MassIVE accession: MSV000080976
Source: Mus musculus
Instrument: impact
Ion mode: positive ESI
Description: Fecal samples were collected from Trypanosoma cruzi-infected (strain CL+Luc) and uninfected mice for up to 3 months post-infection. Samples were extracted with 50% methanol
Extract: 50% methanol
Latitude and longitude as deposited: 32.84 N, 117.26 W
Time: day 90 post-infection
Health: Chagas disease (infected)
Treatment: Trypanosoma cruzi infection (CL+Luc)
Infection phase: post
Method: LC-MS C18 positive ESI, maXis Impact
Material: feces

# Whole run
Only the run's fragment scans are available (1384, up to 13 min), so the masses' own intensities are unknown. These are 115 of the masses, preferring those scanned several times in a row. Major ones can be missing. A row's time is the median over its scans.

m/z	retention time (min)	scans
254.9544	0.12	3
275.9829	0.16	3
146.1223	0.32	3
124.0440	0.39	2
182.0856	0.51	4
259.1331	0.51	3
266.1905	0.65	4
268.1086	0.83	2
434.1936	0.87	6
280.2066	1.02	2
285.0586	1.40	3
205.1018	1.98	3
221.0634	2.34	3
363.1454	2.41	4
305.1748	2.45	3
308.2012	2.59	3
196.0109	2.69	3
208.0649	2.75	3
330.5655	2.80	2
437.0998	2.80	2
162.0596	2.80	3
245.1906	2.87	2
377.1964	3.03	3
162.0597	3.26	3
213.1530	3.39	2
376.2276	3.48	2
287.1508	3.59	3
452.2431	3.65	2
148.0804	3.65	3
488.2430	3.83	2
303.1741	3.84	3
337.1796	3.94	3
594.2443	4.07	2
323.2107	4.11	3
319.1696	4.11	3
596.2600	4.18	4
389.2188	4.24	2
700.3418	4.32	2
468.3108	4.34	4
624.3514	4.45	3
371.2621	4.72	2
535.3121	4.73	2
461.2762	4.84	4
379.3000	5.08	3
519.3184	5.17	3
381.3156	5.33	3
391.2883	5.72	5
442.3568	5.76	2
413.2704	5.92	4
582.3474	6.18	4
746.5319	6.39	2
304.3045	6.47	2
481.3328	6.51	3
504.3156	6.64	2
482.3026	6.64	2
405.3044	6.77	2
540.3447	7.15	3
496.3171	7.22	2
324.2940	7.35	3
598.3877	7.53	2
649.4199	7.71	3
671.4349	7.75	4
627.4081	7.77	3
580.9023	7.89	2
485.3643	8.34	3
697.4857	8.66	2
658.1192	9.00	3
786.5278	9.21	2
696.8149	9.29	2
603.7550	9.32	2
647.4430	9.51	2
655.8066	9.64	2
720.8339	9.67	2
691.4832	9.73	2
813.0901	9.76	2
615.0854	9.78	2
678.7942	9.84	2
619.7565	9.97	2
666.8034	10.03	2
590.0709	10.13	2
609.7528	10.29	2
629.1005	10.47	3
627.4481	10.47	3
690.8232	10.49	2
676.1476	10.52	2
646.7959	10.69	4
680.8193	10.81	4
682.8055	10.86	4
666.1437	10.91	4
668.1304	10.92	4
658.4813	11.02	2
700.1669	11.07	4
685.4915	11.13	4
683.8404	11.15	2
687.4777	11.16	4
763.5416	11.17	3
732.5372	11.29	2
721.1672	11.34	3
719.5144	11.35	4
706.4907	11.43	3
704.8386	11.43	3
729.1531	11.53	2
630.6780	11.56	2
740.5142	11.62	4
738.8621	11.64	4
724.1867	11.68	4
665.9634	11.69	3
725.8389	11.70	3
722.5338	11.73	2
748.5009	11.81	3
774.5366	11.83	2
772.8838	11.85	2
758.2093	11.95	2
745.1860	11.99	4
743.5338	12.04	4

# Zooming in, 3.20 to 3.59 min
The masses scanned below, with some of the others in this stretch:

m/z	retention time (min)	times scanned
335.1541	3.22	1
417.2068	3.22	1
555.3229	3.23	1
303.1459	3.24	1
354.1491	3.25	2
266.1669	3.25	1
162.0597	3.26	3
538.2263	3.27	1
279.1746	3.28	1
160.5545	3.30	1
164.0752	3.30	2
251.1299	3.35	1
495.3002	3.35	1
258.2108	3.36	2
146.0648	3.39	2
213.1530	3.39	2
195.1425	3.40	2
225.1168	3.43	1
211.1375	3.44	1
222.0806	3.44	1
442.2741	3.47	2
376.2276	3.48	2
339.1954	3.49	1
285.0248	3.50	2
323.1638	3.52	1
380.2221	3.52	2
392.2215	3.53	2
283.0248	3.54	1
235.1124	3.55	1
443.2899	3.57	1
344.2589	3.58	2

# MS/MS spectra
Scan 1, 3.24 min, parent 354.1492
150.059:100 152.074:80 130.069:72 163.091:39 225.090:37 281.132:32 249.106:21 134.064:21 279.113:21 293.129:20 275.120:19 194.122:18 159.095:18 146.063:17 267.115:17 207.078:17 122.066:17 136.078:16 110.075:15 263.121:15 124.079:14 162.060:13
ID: Tentative composition C19H20N3O4+. This scan alone may not settle the call. Some main peaks are unassigned, so the spectrum may be mixed.

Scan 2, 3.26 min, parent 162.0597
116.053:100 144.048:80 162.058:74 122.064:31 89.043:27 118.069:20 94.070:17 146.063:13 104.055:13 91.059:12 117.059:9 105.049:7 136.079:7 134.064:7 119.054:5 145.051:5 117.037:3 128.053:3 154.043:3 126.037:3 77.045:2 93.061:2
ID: Tentative composition C6H12NO2S+. This scan alone may not settle the call.
Peaks:
- m/z 162.058 C6H12NO2S+ (precursor)
- m/z 144.048 C6H10NOS+
- m/z 134.064 C5H12NOS+
- m/z 119.054 C5H11OS+
- m/z 118.069 C5H12NS+
- m/z 116.053 C5H10NS+
- m/z 104.055 C4H10NS+
- m/z 91.059 C4H11S+
- m/z 89.043 C4H9S+

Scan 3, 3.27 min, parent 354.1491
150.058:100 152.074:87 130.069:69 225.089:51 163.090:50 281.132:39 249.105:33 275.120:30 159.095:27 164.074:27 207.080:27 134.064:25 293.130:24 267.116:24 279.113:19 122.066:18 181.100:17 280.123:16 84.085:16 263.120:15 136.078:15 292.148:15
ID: Tentative formulas, best first: C16H24N3O4S+ 0.11. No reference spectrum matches.

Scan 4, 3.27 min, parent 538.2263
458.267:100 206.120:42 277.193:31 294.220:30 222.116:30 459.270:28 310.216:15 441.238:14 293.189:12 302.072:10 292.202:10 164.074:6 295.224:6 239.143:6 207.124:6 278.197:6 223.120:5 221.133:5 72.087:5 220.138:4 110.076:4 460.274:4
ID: Ion C25H36N3O8S+, likely [M+H]+ of C25H35N3O8S; structure open. This scan alone may not settle the call.
Peaks:
- m/z 458.267 C25H36N3O5+
- m/z 302.072 C12H16NO6S+
- m/z 292.202 C16H26N3O2+
- m/z 277.193 C16H25N2O2+
- m/z 220.138 C10H22NO2S+
- m/z 164.074 C6H14NO2S+

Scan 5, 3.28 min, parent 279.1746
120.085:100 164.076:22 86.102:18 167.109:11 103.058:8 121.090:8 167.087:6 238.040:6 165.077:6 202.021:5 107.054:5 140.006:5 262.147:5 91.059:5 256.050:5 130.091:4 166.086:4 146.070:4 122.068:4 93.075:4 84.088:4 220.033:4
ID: Tentative formulas, best first: C12H27N2O3S+ 0.51. Top candidate: [M+H]+ of C12H26N2O3S. Under C12H27N2O3S+: peaks explained: 262.147 C12H24NO3S+, 167.109 C10H15O2+, 167.087 C5H15N2O2S+, 164.076 C6H14NO2S+, 120.085 C5H14NS+, 107.054 C4H11OS+, 103.058 C5H11S+, 91.059 C4H11S+. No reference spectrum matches.

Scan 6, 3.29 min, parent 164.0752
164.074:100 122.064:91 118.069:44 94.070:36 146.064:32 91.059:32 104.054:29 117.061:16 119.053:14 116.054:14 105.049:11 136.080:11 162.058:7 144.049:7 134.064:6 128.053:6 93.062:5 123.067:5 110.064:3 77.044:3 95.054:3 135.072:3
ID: Tentative composition C6H14NO2S+. This scan alone may not settle the call.
Peaks:
- m/z 164.074 C6H14NO2S+ (precursor)
- m/z 146.064 C6H12NOS+
- m/z 136.080 C5H14NOS+
- m/z 134.064 C5H12NOS+
- m/z 128.053 C6H10NS+
- m/z 122.064 C4H12NOS+
- m/z 119.053 C5H11OS+
- m/z 118.069 C5H12NS+
- m/z 116.054 C5H10NS+
- m/z 104.054 C4H10NS+
- m/z 91.059 C4H11S+

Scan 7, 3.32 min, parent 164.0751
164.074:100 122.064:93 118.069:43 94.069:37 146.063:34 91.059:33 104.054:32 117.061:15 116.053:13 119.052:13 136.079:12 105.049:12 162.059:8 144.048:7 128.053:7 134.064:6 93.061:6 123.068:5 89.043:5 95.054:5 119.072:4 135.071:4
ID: Tentative composition C6H14NO2S+. This scan alone may not settle the call.
Peaks:
- m/z 164.074 C6H14NO2S+ (precursor)
- m/z 146.063 C6H12NOS+
- m/z 136.079 C5H14NOS+
- m/z 134.064 C5H12NOS+
- m/z 128.053 C6H10NS+
- m/z 122.064 C4H12NOS+
- m/z 119.052 C5H11OS+
- m/z 118.069 C5H12NS+
- m/z 116.053 C5H10NS+
- m/z 104.054 C4H10NS+
- m/z 91.059 C4H11S+
- m/z 89.043 C4H9S+

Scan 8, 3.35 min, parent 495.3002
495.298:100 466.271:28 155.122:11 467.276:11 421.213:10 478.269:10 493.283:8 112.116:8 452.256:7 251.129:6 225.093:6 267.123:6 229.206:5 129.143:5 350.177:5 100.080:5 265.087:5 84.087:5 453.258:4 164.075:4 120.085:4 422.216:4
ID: Ion C28H39N4O4+, likely [M+H]+ of C28H38N4O4; structure open. This scan alone may not settle the call.
Chance of each structure for C28H38N4O4 [M+H]+:
- O=C1CC2NCCCNCCCCN(CCCN1)C(=O)CCc1ccc(O)c(c1)Oc1ccc2cc1 (in silico): 11%
- O=C1CC2NCCCNCCCCN(CCCN1)C(=O)C(Cc1ccc(O)cc1)c1cc2ccc1O (in silico): 3%
- other: 86%
Peaks:
- m/z 495.298 C28H39N4O4+ (precursor)
- m/z 478.269 C28H36N3O4+
- m/z 466.271 C27H36N3O4+
- m/z 452.256 C26H34N3O4+
- m/z 421.213 C25H29N2O4+
- m/z 350.177 C22H24NO3+
- m/z 265.087 C17H13O3+
- m/z 225.093 C15H13O2+

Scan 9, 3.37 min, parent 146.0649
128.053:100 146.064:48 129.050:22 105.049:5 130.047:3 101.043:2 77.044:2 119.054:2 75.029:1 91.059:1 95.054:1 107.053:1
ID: Ion C6H12NOS+, likely [M+H]+ of C6H11NOS; structure open. This scan alone may not settle the call.
Peaks:
- m/z 146.064 C6H12NOS+ (precursor)
- m/z 128.053 C6H10NS+

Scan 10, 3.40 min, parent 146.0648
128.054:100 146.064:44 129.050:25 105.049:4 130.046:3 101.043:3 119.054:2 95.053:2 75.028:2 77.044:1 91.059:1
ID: Ion C6H12NOS+, likely [M+H]+ of C6H11NOS; structure open. This scan alone may not settle the call.
Peaks:
- m/z 146.064 C6H12NOS+ (precursor)
- m/z 128.054 C6H10NS+

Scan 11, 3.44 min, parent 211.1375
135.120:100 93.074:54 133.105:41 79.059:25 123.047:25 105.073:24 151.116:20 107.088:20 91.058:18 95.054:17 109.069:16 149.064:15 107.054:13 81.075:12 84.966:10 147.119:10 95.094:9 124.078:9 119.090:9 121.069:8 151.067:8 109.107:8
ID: Precursor loses C2H4O2 to 151.116. No confident formula. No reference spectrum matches.

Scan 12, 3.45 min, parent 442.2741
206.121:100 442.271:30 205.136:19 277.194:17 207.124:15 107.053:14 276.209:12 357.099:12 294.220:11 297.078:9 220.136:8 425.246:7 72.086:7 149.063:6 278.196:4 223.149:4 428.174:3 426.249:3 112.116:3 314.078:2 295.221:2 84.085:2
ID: Ion C25H36N3O4+, likely [M+H]+ of C25H35N3O4; structure open. Class: Phenols.
Chance of each structure for C25H35N3O4 [M+H]+:
- NCCCCN(CCCNC(=O)CCc1ccc(O)cc1)C(=O)CCc1ccc(O)cc1 (in silico): 11%
- O=C(CCc1ccc(O)cc1)NCCCCNCCCNC(=O)CCc1ccc(O)cc1 (in silico): 5%
- other: 84%
Peaks:
- m/z 442.271 C25H36N3O4+ (precursor)
- m/z 425.246 C25H33N2O4+
- m/z 294.220 C16H28N3O2+
- m/z 277.194 C16H25N2O2+
- m/z 276.209 C16H26N3O+
- m/z 220.136 C13H18NO2+
- m/z 206.121 C12H16NO2+
- m/z 205.136 C12H17N2O+

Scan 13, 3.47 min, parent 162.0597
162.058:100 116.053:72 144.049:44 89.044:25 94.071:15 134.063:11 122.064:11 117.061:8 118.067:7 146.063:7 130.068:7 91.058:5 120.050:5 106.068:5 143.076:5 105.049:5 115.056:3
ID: Tentative composition C6H12NO2S+. This scan alone may not settle the call.
Peaks:
- m/z 162.058 C6H12NO2S+ (precursor)
- m/z 144.049 C6H10NOS+
- m/z 116.053 C5H10NS+
- m/z 106.068 C4H12NS+
- m/z 91.058 C4H11S+
- m/z 89.044 C4H9S+

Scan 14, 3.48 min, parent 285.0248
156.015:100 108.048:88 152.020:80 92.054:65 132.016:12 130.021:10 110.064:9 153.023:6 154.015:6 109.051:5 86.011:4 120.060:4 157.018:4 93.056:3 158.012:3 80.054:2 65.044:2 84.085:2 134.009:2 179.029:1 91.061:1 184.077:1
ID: Tentative composition C10H10ClN4O2S+. Some main peaks are unassigned, so the spectrum may be mixed.

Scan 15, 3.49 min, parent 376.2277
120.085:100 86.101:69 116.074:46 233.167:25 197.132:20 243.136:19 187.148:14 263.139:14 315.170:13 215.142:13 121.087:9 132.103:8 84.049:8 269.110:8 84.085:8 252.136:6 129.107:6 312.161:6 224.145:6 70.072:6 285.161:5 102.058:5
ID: Tentative composition C20H30N3O4+. This scan alone may not settle the call. Some main peaks are unassigned, so the spectrum may be mixed.

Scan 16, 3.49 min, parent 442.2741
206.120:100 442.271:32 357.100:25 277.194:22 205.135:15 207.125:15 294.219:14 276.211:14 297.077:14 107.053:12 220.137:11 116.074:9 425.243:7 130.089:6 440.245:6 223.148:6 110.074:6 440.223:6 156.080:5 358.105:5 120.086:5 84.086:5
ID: Tentative composition C25H36N3O4+.
Chance of each structure for C25H35N3O4 [M+H]+:
- NCCCCN(CCCNC(=O)CCc1ccc(O)cc1)C(=O)CCc1ccc(O)cc1 (in silico): 12%
- O=C(CCc1ccc(O)cc1)NCCCCNCCCNC(=O)CCc1ccc(O)cc1 (in silico): 3%
- other: 85%
Peaks:
- m/z 442.271 C25H36N3O4+ (precursor)
- m/z 425.243 C25H33N2O4+
- m/z 294.219 C16H28N3O2+
- m/z 277.194 C16H25N2O2+
- m/z 223.148 C17H19+
- m/z 206.120 C12H16NO2+
- m/z 205.135 C12H17N2O+

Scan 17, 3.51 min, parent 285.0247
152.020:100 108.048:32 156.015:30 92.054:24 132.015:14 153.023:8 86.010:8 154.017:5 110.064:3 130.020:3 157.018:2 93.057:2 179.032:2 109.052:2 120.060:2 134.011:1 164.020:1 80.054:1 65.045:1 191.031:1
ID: Tentative composition C10H10ClN4O2S+. Some main peaks are unassigned, so the spectrum may be mixed.

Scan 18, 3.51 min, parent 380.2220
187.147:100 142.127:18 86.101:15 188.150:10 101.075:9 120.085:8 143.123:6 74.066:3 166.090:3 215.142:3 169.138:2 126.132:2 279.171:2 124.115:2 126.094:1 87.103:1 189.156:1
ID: Composition C19H30N3O5+; not identified further. This scan alone may not settle the call.

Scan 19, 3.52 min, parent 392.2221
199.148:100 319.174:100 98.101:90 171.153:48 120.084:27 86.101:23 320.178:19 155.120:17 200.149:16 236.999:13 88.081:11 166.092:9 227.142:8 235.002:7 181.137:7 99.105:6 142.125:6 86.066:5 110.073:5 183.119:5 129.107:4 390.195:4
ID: No confident formula. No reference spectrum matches.

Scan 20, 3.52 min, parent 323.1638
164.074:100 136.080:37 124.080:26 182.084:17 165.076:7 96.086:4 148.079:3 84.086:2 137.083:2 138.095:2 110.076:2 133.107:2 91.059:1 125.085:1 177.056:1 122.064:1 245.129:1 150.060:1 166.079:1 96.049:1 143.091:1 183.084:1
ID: Tentative composition C16H23N2O5+. This scan alone may not settle the call. Some main peaks are unassigned, so the spectrum may be mixed.

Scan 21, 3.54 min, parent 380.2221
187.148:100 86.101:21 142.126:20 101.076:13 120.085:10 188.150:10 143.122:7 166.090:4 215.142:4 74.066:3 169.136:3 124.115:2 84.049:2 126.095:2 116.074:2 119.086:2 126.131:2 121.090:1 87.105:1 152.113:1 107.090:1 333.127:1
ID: Ion C19H30N3O5+, likely [M+H]+ of C19H29N3O5; structure open. Class: Polypeptides.
Chance of each structure for C19H29N3O5 [M+H]+:
- Thr-Leu-Phe, CC(C)CC(NC(=O)C(N)C(C)O)C(=O)NC(Cc1ccccc1)C(=O)O: 12%
- Thr-Ile-Phe, CCC(C)C(NC(=O)C(N)C(C)O)C(=O)NC(Cc1ccccc1)C(=O)O: 11%
- other: 77%
Peaks:
- m/z 187.148 C14H19+

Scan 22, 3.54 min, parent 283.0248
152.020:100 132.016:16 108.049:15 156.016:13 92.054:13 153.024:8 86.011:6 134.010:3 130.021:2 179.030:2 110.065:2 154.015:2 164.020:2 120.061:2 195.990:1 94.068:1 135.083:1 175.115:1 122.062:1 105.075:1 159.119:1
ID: Tentative formulas, best first: C7H11N2O8S+ 0.12. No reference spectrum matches.

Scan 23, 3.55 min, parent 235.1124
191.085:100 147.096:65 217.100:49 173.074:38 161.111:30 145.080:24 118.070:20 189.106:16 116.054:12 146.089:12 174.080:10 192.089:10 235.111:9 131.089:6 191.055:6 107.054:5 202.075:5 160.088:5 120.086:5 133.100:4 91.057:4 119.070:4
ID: Precursor loses CH2O2 to 189.106, C2H2O3 to 161.111. Tentative formulas, best first: C9H19N2O3S+ 0.88. Top candidate: [M+H]+ of C9H18N2O3S. Under C9H19N2O3S+: assigned ions: 217.100 C9H17N2O2S+, 191.085 C7H15N2O2S+, 189.106 C8H17N2OS+, 173.074 C7H13N2OS+, 161.111 C7H17N2S+, 147.096 C6H15N2S+, 145.080 C6H13N2S+, 131.089 C7H15S+, 120.086 C5H14NS+, 118.070 C5H12NS+, 116.054 C5H10NS+, 107.054 C4H11OS+. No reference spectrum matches.

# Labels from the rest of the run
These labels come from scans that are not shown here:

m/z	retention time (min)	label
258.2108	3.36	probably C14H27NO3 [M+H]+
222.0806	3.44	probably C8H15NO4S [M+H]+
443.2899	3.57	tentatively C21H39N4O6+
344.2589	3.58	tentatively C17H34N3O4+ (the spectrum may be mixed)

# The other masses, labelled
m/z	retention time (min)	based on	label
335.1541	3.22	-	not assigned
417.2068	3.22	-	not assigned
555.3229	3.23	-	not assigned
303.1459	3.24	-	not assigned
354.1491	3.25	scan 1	tentatively C19H20N3O4+ (the spectrum may be mixed)
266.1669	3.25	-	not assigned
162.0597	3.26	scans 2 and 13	tentatively C6H12NO2S+
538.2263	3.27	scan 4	probably C25H35N3O8S [M+H]+
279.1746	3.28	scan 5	not assigned
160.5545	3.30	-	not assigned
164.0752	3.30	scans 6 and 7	tentatively C6H14NO2S+
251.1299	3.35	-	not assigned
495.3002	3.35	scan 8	probably C28H38N4O4 [M+H]+
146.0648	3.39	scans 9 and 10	probably C6H11NOS [M+H]+
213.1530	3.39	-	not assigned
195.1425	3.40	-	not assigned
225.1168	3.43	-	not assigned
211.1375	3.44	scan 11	not assigned
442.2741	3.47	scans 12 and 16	probably C25H35N3O4 [M+H]+
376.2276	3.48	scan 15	tentatively C20H30N3O4+ (the spectrum may be mixed)
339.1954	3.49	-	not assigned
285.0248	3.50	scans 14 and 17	tentatively C10H10ClN4O2S+ (the spectrum may be mixed)
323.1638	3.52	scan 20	tentatively C16H23N2O5+ (the spectrum may be mixed)
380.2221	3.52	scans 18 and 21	probably C19H29N3O5 [M+H]+
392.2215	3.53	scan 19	not assigned
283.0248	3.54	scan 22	not assigned
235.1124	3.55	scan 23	not assigned